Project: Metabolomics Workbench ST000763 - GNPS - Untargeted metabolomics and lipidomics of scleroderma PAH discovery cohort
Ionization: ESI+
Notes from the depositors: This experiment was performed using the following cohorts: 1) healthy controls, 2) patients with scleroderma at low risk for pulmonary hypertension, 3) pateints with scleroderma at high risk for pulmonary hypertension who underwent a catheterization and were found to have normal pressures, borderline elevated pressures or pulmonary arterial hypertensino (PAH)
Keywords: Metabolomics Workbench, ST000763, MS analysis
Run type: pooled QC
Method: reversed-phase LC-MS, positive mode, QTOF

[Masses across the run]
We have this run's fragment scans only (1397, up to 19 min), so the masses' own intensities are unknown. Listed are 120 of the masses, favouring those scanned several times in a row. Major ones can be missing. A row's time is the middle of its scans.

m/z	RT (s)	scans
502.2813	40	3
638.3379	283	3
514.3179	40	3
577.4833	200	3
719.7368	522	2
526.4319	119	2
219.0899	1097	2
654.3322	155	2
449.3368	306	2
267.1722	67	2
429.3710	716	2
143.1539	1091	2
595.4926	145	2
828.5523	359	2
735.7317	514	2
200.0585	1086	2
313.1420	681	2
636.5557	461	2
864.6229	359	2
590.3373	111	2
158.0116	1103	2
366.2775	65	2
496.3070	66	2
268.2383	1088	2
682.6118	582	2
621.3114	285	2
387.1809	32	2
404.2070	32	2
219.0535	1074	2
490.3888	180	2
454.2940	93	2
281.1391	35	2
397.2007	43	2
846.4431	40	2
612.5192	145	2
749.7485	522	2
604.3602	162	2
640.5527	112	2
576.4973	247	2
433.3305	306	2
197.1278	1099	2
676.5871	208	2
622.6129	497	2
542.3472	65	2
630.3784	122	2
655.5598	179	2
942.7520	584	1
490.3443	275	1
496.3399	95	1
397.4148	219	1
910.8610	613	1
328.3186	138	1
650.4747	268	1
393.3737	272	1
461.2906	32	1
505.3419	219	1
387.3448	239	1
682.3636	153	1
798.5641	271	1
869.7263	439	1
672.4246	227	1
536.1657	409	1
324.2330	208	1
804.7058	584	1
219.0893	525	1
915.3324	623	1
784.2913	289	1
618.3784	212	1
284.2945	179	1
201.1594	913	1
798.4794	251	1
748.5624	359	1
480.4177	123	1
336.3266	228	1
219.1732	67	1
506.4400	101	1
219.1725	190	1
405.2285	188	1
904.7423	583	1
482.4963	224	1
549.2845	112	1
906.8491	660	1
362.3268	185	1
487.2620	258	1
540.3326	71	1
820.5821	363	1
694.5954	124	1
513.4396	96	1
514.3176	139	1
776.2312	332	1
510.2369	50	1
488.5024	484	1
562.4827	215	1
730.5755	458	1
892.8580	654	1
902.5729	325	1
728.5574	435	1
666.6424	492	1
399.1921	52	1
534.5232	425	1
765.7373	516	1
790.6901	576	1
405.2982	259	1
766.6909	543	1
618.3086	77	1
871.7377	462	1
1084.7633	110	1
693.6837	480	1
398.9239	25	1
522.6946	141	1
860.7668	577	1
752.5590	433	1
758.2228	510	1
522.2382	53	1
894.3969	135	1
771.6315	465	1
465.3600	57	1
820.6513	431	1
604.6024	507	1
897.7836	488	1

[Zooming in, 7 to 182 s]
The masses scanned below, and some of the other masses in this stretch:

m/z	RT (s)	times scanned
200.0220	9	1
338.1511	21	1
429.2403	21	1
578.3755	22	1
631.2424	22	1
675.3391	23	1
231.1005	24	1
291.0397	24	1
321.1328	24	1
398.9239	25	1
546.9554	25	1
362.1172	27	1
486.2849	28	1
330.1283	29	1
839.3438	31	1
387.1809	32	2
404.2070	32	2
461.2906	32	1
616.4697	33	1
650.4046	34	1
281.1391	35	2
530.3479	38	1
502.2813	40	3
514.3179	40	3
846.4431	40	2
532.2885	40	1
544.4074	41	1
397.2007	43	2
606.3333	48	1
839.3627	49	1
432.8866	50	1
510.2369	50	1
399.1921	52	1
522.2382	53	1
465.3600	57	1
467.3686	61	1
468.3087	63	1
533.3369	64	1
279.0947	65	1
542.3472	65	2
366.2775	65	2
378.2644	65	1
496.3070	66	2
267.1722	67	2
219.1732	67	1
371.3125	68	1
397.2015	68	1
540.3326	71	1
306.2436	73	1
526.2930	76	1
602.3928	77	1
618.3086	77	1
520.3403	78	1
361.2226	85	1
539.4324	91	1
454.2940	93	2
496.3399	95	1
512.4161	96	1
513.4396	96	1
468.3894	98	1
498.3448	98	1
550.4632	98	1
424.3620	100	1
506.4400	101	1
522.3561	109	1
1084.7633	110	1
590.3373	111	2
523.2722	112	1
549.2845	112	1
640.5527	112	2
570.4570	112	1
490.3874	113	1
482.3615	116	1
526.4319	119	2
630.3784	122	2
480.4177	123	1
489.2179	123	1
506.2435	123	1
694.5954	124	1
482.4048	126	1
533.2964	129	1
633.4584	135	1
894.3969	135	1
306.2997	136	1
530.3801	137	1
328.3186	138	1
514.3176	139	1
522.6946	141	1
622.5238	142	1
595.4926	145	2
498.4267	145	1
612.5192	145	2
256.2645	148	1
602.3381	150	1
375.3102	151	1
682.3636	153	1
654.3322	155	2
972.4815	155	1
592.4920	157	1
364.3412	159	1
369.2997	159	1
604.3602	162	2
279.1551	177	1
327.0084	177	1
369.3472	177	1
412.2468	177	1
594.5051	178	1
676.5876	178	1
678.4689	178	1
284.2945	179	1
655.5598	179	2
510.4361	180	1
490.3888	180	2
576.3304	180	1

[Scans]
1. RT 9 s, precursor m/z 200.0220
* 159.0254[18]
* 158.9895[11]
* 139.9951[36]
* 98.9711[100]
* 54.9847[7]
Probably not a sample metabolite as such: calcium adduct ion, CaC6H10NO4+. A better scan would help confirm this.

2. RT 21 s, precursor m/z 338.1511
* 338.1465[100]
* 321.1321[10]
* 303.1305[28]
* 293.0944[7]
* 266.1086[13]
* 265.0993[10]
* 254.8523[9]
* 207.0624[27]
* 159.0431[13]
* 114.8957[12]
Neutral losses: C2H7N to 293.0944.

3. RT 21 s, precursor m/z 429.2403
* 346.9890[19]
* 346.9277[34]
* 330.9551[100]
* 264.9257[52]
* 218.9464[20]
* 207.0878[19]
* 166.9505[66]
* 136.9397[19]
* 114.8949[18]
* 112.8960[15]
Ion formula probably C25H29N6O+. A better scan would help confirm this. Some main peaks are unassigned, so the spectrum may be mixed.

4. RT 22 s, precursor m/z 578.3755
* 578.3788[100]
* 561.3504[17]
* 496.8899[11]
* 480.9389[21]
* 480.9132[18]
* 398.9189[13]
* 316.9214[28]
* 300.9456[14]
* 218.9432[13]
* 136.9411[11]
Neutral losses: NH3 to 561.3504.

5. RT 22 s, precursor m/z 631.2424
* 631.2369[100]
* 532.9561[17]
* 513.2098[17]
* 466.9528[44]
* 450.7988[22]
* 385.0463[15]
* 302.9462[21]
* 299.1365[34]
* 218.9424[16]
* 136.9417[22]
Ion formula probably C33H35N4O9+. A better scan would help confirm this.

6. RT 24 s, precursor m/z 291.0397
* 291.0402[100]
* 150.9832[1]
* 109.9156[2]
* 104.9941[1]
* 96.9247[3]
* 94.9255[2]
Reads as inorganic or metal-containing ion.

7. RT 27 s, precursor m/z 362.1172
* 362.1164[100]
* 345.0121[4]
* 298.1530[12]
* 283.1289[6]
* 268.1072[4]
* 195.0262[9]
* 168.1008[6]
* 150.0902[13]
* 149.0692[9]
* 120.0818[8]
C17H19N3O4S, seen as [M+H]+; assigned to Omeprazole sulfone, COc1ccc2nc(S(=O)(=O)Cc3ncc(C)c(OC)c3C)[nH]c2c1. Likely class: Benzimidazoles.
Structure candidates for C17H19N3O4S [M+H]+, most likely first:
  92% Omeprazole sulfone, COc1ccc2nc(S(=O)(=O)Cc3ncc(C)c(OC)c3C)[nH]c2c1
  8% none of these
Peak assignments:
  150.0902 = C9H12NO+
  168.1008 = C9H14NO2+ loss of C8H6N2O2S
  195.0262 = C13H7S+ loss of C4H13N3O4
  268.1072 = C15H14N3O2+ loss of C2H6O2S
  298.1530 = C17H20N3O2+ loss of O2S
  362.1164 = precursor

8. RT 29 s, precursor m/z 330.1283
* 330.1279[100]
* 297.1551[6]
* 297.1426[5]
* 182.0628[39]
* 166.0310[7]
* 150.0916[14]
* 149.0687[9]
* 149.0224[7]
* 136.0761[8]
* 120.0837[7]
Formula C17H19N3O2S, ion [M+H]+. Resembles Ufiprazole (COc1ccc2[nH]c(SCc3ncc(C)c(OC)c3C)nc2c1) but not peak for peak; possibly an isomer. Belongs to Organoheterocyclic compounds > Benzimidazoles.
Peak assignments:
  120.0837 = C5H14NS+
  136.0761 = C8H10NO+ loss of C9H10N2OS
  150.0916 = C9H12NO+ loss of C8H8N2OS
  166.0310 = C8H8NOS+ loss of C9H12N2O
  182.0628 = C9H12NOS+ loss of C8H8N2O
  330.1279 = precursor

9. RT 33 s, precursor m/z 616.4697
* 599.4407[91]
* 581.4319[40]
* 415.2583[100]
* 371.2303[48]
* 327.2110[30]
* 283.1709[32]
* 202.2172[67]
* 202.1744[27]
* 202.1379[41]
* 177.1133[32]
Neutral losses: NH3 to 599.4407, H2O + NH3 to 581.4319.

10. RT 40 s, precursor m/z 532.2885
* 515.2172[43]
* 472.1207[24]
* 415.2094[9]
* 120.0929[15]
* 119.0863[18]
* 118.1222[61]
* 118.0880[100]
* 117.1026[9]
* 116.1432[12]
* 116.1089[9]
By mass alone: 119.0863 C9H11+, 118.1222 C6H16NO+, 117.1026 C5H13N2O+, 116.1432 C7H18N+.

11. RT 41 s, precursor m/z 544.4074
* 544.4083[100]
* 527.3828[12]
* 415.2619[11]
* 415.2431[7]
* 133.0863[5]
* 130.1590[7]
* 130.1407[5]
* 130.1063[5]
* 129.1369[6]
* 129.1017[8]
Ion formula probably C26H58NO10+. The call may need more than this one scan.

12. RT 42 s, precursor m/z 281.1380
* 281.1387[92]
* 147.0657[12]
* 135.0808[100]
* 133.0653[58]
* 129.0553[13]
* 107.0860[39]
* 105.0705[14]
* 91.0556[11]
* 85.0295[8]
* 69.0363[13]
The ion is C15H21O5+.
Peak assignments:
  105.0705 = C8H9+ loss of C7H12O5
  107.0860 = C8H11+ loss of C7H10O5
  129.0553 = C6H9O3+ loss of C9H12O2
  133.0653 = C9H9O+ loss of C6H12O4
  135.0808 = C9H11O+ loss of C6H10O4
  147.0657 = C6H11O4+ loss of C9H10O
  281.1387 = precursor

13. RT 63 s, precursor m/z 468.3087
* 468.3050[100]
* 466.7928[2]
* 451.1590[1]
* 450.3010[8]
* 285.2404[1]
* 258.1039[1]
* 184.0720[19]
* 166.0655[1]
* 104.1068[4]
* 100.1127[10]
Fragments are those of a lysophosphatidylcholine. Mass fits LPC 14:0, C22H46NO7P, as [M+H]+.
Peak assignments:
  100.1127 = C6H14N+
  104.1068 = C5H14NO+
  166.0655 = C12H8N+
  184.0720 = C5H15NO4P+
  468.3050 = precursor

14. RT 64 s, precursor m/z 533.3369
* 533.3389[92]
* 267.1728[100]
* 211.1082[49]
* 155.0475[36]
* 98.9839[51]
The ion is C24H55O8P2+. Likely class: Organic phosphoric acids and derivatives.
Peak assignments:
  98.9839 = H4O4P+
  155.0475 = C4H12O4P+
  211.1082 = C8H20O4P+
  533.3389 = precursor

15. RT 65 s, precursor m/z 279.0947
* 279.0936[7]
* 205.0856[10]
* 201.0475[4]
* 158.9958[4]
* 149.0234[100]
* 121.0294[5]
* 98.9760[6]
Ion formula probably C18H16OP+. A better scan would help confirm this. Some main peaks are unassigned, so the spectrum may be mixed.

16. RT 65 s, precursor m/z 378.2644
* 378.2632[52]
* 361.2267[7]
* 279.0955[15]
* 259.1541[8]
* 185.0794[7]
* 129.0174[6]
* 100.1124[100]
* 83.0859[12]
Ion C22H36NO4+, likely [M+H]+ of C22H35NO4; structure open. Likely class: Benzene and substituted derivatives.
Peak assignments:
  83.0859 = C6H11+
  100.1124 = C6H14N+
  129.0174 = C5H5O4+
  378.2632 = precursor

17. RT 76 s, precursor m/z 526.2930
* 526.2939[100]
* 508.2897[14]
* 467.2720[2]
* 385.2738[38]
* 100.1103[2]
Lipid: LPE 22:6 (C27H44NO7P, [M+H]+).
Peak assignments:
  385.2738 = C25H37O3+ loss of C2H8NO4P
  526.2939 = precursor

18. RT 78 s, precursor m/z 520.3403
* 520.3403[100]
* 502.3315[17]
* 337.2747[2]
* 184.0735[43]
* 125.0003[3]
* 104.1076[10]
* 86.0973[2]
Lipid: LPC 18:2 (C26H50NO7P, [M+H]+).
Peak assignments:
  86.0973 = C5H12N+
  104.1076 = C5H14NO+
  125.0003 = C2H6O4P+
  184.0735 = C5H15NO4P+
  337.2747 = C21H37O3+ loss of C5H14NO4P
  502.3315 = C26H49NO6P+ loss of H2O
  520.3403 = precursor

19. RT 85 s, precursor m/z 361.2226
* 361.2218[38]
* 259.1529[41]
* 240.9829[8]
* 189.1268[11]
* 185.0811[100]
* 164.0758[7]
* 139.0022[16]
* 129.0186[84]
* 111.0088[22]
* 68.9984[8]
Putatively Tributyl citrate (C18H32O7, [M+H]+): CCCCOC(=O)CC(O)(CC(=O)OCCCC)C(=O)OCCCC Stereochemistry is not determined. (Carboxylic acids and derivatives).
Peak assignments:
  129.0186 = C5H5O4+
  185.0811 = C9H13O4+ loss of C9H20O3
  259.1529 = C13H23O5+ loss of C5H10O2
  361.2218 = precursor

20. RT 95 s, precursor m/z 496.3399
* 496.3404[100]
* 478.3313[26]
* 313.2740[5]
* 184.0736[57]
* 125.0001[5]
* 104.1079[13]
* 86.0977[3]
[M+H]+ of LPC 16:0, C24H50NO7P (rule-based lipid annotation). The spectrum gives chain length, not branching or attachment site.
Peak assignments:
  104.1079 = C5H14NO+
  125.0001 = C2H6O4P+
  184.0736 = C5H15NO4P+
  313.2740 = C19H37O3+ loss of C5H14NO4P
  478.3313 = C24H49NO6P+ loss of H2O
  496.3404 = precursor

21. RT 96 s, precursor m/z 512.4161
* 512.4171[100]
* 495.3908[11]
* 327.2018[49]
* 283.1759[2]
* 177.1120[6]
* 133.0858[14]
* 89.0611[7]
Ion C26H58NO8+, likely [M+NH4]+ of C26H54O8; structure open. Likely class: Organooxygen compounds.
Structure candidates for C26H54O8 [M+NH4]+, most likely first:
  18% Dodecylheptaglycol, CCCCCCCCCCCCOCCOCCOCCOCCOCCOCCOCCO
  7% CCCCCCCCCCC(C)OCCOCCOCCOCCOCCOCCOCCO (in silico)
  6% CCCCCCCC(CCCC)OCCOCCOCCOCCOCCOCCOCCO
  69% none of these
Peak assignments:
  133.0858 = C6H13O3+
  177.1120 = C8H17O4+
  283.1759 = C12H27O7+
  327.2018 = C14H31O8+ loss of C12H27N
  495.3908 = C26H55O8+ loss of NH3
  512.4171 = precursor

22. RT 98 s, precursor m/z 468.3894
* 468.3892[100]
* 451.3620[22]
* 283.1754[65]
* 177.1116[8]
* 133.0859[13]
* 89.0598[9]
Ion C24H54NO7+, likely [M+NH4]+ of C24H50O7; structure open. Likely class: Organooxygen compounds.
Structure candidates for C24H50O7 [M+NH4]+, most likely first:
  45% Hexaethylene glycol monododecyl ether, CCCCCCCCCCCCOCCOCCOCCOCCOCCOCCO
  4% CCCCCCCCCCC(C)OCCOCCOCCOCCOCCOCCO (in silico)
  3% CCCCCCCC(CCCC)OCCOCCOCCOCCOCCOCCO
  48% none of these
Peak assignments:
  283.1754 = C12H27O7+ loss of C12H27N
  451.3620 = C24H51O7+ loss of NH3
  468.3892 = precursor

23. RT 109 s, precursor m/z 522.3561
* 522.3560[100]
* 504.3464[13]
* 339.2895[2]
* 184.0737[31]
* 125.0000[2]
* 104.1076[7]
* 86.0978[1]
Fragments are those of a lysophosphatidylcholine. Mass fits LPC 18:1, C26H52NO7P, as [M+H]+.
Peak assignments:
  104.1076 = C5H14NO+
  125.0000 = C2H6O4P+
  184.0737 = C5H15NO4P+
  339.2895 = C21H39O3+ loss of C5H14NO4P
  504.3464 = C26H51NO6P+ loss of H2O
  522.3560 = precursor

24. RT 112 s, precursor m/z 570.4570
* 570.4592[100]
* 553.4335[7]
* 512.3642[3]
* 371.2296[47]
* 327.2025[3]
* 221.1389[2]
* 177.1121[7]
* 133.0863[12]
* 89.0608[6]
Ion C29H64NO9+, likely [M+NH4]+ of C29H60O9; structure open. Likely class: Organooxygen compounds.
Structure candidates for C29H60O9 [M+NH4]+, most likely first:
  23% CCCCCCCCCCCC(C)OCCOCCOCCOCCOCCOCCOCCOCCO
  6% CCCCCCCCCCCCCOCCOCCOCCOCCOCCOCCOCCOCCO
  3% CCCCCCC(CCCCCC)OCCOCCOCCOCCOCCOCCOCCOCCO (in silico)
  68% none of these
Peak assignments:
  133.0863 = C6H13O3+
  177.1121 = C8H17O4+
  221.1389 = C10H21O5+
  327.2025 = C14H31O8+
  371.2296 = C16H35O9+ loss of C13H29N
  553.4335 = C29H61O9+ loss of NH3
  570.4592 = precursor

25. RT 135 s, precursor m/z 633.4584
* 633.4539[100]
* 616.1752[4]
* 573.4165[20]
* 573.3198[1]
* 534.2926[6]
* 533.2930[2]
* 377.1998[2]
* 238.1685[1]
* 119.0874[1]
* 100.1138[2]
Ion formula probably C32H66NaO10+. Another ion of the same compound would help confirm this.

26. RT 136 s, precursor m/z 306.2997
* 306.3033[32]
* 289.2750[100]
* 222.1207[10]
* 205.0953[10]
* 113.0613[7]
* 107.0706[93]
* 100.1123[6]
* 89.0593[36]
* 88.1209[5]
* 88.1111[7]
Ion C17H40NO3+, likely [M+NH4]+ of C17H36O3; structure open. Likely class: Organooxygen compounds.
Structure candidates for C17H36O3 [M+NH4]+, most likely first:
  44% 2-(2-tridecoxyethoxy)ethanol, CCCCCCCCCCCCCOCCOCCO
  3% 2-[2-(11-methyldodecoxy)ethoxy]ethanol, CC(C)CCCCCCCCCCOCCOCCO
  53% none of these
Peak assignments:
  107.0706 = C4H11O3+ loss of C13H29N
  289.2750 = C17H37O3+ loss of NH3
  306.3033 = precursor

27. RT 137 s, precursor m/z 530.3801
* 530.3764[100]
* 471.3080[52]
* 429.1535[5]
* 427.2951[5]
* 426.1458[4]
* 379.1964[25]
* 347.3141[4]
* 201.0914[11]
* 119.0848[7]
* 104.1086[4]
Neutral losses: C3H9N to 471.3080. By mass alone: 119.0848 C9H11+.

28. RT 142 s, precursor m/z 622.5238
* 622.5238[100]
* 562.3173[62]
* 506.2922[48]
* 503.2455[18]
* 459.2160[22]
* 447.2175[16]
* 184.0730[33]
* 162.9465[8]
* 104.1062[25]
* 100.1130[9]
By mass alone: 104.1062 C5H14NO+, 100.1130 C6H14N+.

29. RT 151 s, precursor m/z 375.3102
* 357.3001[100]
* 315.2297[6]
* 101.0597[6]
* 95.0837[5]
Ion C21H43O5+, likely [M+H]+ of C21H42O5; structure open.
Structure candidates for C21H42O5 [M+H]+, most likely first:
  20% [3-hydroxy-2,2-bis(hydroxymethyl)propyl] hexadecanoate, CCCCCCCCCCCCCCCC(=O)OCC(CO)(CO)CO
  80% none of these
Peak assignments:
  101.0597 = C5H9O2+
  357.3001 = C21H41O4+ loss of H2O

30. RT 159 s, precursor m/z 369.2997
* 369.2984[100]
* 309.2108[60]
Ion formula probably C22H41O4+.

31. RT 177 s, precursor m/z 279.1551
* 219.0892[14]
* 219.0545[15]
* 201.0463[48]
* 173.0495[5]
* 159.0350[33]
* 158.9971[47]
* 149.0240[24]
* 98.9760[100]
Probably not a sample metabolite as such: calcium adduct ion, CaC10H27N2O4+.

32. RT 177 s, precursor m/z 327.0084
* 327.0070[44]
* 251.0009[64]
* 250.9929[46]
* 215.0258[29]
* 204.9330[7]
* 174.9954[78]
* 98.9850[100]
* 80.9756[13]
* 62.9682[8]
Ion formula probably C9H19Cl3O4P+.

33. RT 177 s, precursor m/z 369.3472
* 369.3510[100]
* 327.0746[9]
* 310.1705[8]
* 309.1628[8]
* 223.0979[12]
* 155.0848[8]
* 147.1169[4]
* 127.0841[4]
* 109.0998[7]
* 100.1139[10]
By mass alone: 155.0848 C12H11+, 147.1169 C11H15+.

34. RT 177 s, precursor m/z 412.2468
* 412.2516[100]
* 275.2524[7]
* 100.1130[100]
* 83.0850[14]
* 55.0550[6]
By mass alone: 100.1130 C6H14N+, 83.0850 C6H11+, 55.0550 C4H7+. Formula candidates: C25H34NO4+ 0.29; C18H39NO7P+ 0.25.

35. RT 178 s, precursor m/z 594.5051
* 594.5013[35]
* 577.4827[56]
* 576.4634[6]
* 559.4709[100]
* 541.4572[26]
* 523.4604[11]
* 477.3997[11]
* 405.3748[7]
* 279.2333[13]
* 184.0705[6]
Ion C36H68NO5+, likely [M+NH4]+ of C36H64O5; structure open.
Peak assignments:
  279.2333 = C18H31O2+
  405.3748 = C27H49O2+ loss of C9H19NO3
  559.4709 = C36H63O4+ loss of H2O + NH3
  577.4827 = C36H65O5+ loss of NH3

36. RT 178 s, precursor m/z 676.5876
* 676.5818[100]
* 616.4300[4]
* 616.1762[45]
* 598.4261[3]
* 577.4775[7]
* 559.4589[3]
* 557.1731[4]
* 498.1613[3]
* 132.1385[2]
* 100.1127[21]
By mass alone: 132.1385 C7H18NO+, 100.1127 C6H14N+.

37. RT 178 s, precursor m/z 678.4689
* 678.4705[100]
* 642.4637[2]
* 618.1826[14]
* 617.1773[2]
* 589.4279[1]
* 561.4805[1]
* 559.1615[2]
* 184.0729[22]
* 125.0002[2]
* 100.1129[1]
A weak lead: PC 27:1;O, C35H68NO9P, [M+H]+.
Peak assignments:
  100.1129 = C6H14N+
  125.0002 = C2H6O4P+
  184.0729 = C5H15NO4P+
  678.4705 = precursor

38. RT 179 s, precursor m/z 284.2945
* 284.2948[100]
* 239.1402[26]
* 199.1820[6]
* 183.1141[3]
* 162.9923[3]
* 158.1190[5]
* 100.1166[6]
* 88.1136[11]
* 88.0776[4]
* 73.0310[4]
Ion formula probably C18H38NO+.

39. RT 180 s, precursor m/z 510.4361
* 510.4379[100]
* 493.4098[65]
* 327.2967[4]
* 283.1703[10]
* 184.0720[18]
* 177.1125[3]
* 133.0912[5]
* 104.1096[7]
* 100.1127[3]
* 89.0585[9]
Ion formula probably C27H60NO7+. The call may need more than this one scan.
Structure candidates for C27H56O7 [M+NH4]+, most likely first:
  32% CCCCCCCCCCCCCCCOCCOCCOCCOCCOCCOCCO
  68% none of these
Peak assignments:
  493.4098 = C27H57O7+ loss of NH3
  510.4379 = precursor

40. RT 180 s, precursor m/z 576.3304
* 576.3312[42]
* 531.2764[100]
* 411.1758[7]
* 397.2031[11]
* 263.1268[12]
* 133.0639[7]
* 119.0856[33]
By mass alone: 119.0856 C9H11+. Formula candidates: C35H46NO6+ 0.20.

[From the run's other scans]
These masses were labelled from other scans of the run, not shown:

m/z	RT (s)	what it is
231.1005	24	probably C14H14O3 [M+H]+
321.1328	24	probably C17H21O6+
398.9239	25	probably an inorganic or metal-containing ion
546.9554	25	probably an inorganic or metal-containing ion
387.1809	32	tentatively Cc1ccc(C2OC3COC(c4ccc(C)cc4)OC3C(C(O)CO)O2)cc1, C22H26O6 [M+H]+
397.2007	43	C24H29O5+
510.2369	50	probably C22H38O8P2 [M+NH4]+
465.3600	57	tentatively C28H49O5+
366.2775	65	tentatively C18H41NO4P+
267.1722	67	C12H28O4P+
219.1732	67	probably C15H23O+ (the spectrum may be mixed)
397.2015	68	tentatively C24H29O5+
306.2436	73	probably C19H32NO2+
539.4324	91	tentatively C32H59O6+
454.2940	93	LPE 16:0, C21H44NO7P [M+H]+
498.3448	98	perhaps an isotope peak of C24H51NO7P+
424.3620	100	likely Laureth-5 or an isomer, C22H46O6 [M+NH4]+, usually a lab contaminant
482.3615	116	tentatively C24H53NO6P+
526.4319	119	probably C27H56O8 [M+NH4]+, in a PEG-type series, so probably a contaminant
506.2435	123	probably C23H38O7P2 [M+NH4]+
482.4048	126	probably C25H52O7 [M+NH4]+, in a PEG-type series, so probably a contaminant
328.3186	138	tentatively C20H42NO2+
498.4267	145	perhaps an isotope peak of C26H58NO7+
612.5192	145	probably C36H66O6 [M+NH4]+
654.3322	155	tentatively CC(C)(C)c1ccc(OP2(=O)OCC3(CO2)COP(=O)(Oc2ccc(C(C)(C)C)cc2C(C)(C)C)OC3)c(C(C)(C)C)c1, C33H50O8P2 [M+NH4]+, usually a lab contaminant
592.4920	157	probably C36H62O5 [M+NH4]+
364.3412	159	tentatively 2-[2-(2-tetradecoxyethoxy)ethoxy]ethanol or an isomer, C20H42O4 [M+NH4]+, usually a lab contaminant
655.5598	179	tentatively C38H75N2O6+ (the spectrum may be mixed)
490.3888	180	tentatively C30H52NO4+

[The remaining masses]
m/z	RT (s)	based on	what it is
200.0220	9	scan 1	probably a calcium adduct ion
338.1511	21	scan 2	not assigned
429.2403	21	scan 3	tentatively C25H29N6O+ (the spectrum may be mixed)
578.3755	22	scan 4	not assigned
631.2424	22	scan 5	tentatively C33H35N4O9+
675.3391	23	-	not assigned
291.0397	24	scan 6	probably an inorganic or metal-containing ion
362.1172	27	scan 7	Omeprazole sulfone, C17H19N3O4S [M+H]+
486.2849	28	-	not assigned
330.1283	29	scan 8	tentatively Ufiprazole or an isomer, C17H19N3O2S [M+H]+
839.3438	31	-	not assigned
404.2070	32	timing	probably [M+NH4]+ of the molecule that gives 387.1809 (C22H26O6)
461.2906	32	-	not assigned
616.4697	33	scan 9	not assigned
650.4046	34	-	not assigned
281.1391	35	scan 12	C15H21O5+
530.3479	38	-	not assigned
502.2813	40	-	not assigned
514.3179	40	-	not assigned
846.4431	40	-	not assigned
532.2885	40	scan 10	not assigned
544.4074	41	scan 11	tentatively C26H58NO10+
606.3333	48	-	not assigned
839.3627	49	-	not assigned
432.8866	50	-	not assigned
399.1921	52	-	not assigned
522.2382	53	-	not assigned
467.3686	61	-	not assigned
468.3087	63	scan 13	LPC 14:0, C22H46NO7P [M+H]+
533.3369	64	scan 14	C24H55O8P2+
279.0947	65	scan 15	tentatively C18H16OP+ (the spectrum may be mixed)
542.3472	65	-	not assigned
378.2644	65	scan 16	probably C22H35NO4 [M+H]+
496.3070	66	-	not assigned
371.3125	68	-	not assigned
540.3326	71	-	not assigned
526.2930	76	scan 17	LPE 22:6, C27H44NO7P [M+H]+
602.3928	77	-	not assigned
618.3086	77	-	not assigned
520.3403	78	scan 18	LPC 18:2, C26H50NO7P [M+H]+
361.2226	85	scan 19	putatively Tributyl citrate, C18H32O7 [M+H]+, usually a lab contaminant
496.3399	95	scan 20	LPC 16:0, C24H50NO7P [M+H]+
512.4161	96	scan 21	probably C26H54O8 [M+NH4]+, in a PEG-type series, so probably a contaminant
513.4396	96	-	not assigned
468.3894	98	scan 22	probably C24H50O7 [M+NH4]+, in a PEG-type series, so probably a contaminant
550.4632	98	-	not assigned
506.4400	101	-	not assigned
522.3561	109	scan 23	LPC 18:1, C26H52NO7P [M+H]+
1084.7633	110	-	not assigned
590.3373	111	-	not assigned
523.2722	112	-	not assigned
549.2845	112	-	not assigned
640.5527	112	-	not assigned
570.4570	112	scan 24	probably C29H60O9 [M+NH4]+, in a PEG-type series, so probably a contaminant
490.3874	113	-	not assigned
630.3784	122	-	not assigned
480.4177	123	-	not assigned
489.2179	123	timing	probably [M+H]+ of the molecule that gives 506.2435 (C23H38O7P2)
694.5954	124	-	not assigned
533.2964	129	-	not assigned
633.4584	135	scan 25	tentatively C32H66NaO10+
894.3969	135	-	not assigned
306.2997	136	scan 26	probably C17H36O3 [M+NH4]+, in a PEG-type series, so probably a contaminant
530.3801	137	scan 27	not assigned
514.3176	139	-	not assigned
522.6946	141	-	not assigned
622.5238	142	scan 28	not assigned
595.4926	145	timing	probably [M+H]+ of the molecule that gives 612.5192 (C36H66O6)
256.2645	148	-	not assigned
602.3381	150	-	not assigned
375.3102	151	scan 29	probably C21H42O5 [M+H]+
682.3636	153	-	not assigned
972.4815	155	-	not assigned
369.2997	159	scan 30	tentatively C22H41O4+
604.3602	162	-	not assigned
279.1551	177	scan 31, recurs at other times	probably a calcium adduct ion (perhaps background, or a peak's tail)
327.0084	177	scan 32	tentatively C9H19Cl3O4P+
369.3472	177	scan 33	not assigned
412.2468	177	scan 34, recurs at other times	not assigned (perhaps background, or a peak's tail)
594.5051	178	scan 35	probably C36H64O5 [M+NH4]+
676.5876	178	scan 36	not assigned
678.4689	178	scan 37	tentatively PC 27:1;O, C35H68NO9P [M+H]+
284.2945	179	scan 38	tentatively C18H38NO+
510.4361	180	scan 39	tentatively C27H60NO7+
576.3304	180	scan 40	not assigned

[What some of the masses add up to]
- At 32 s, 2 masses probably come from one molecule, tentatively Cc1ccc(C2OC3COC(c4ccc(C)cc4)OC3C(C(O)CO)O2)cc1 (C22H26O6): 387.1809 [M+H]+ and 404.2070 [M+NH4]+.
- At 123 s, 2 masses probably come from one molecule, C23H38O7P2: 506.2435 [M+NH4]+ and 489.2179 [M+H]+.
- At 145 s, 2 masses probably come from one molecule, C36H66O6: 612.5192 [M+NH4]+ and 595.4926 [M+H]+.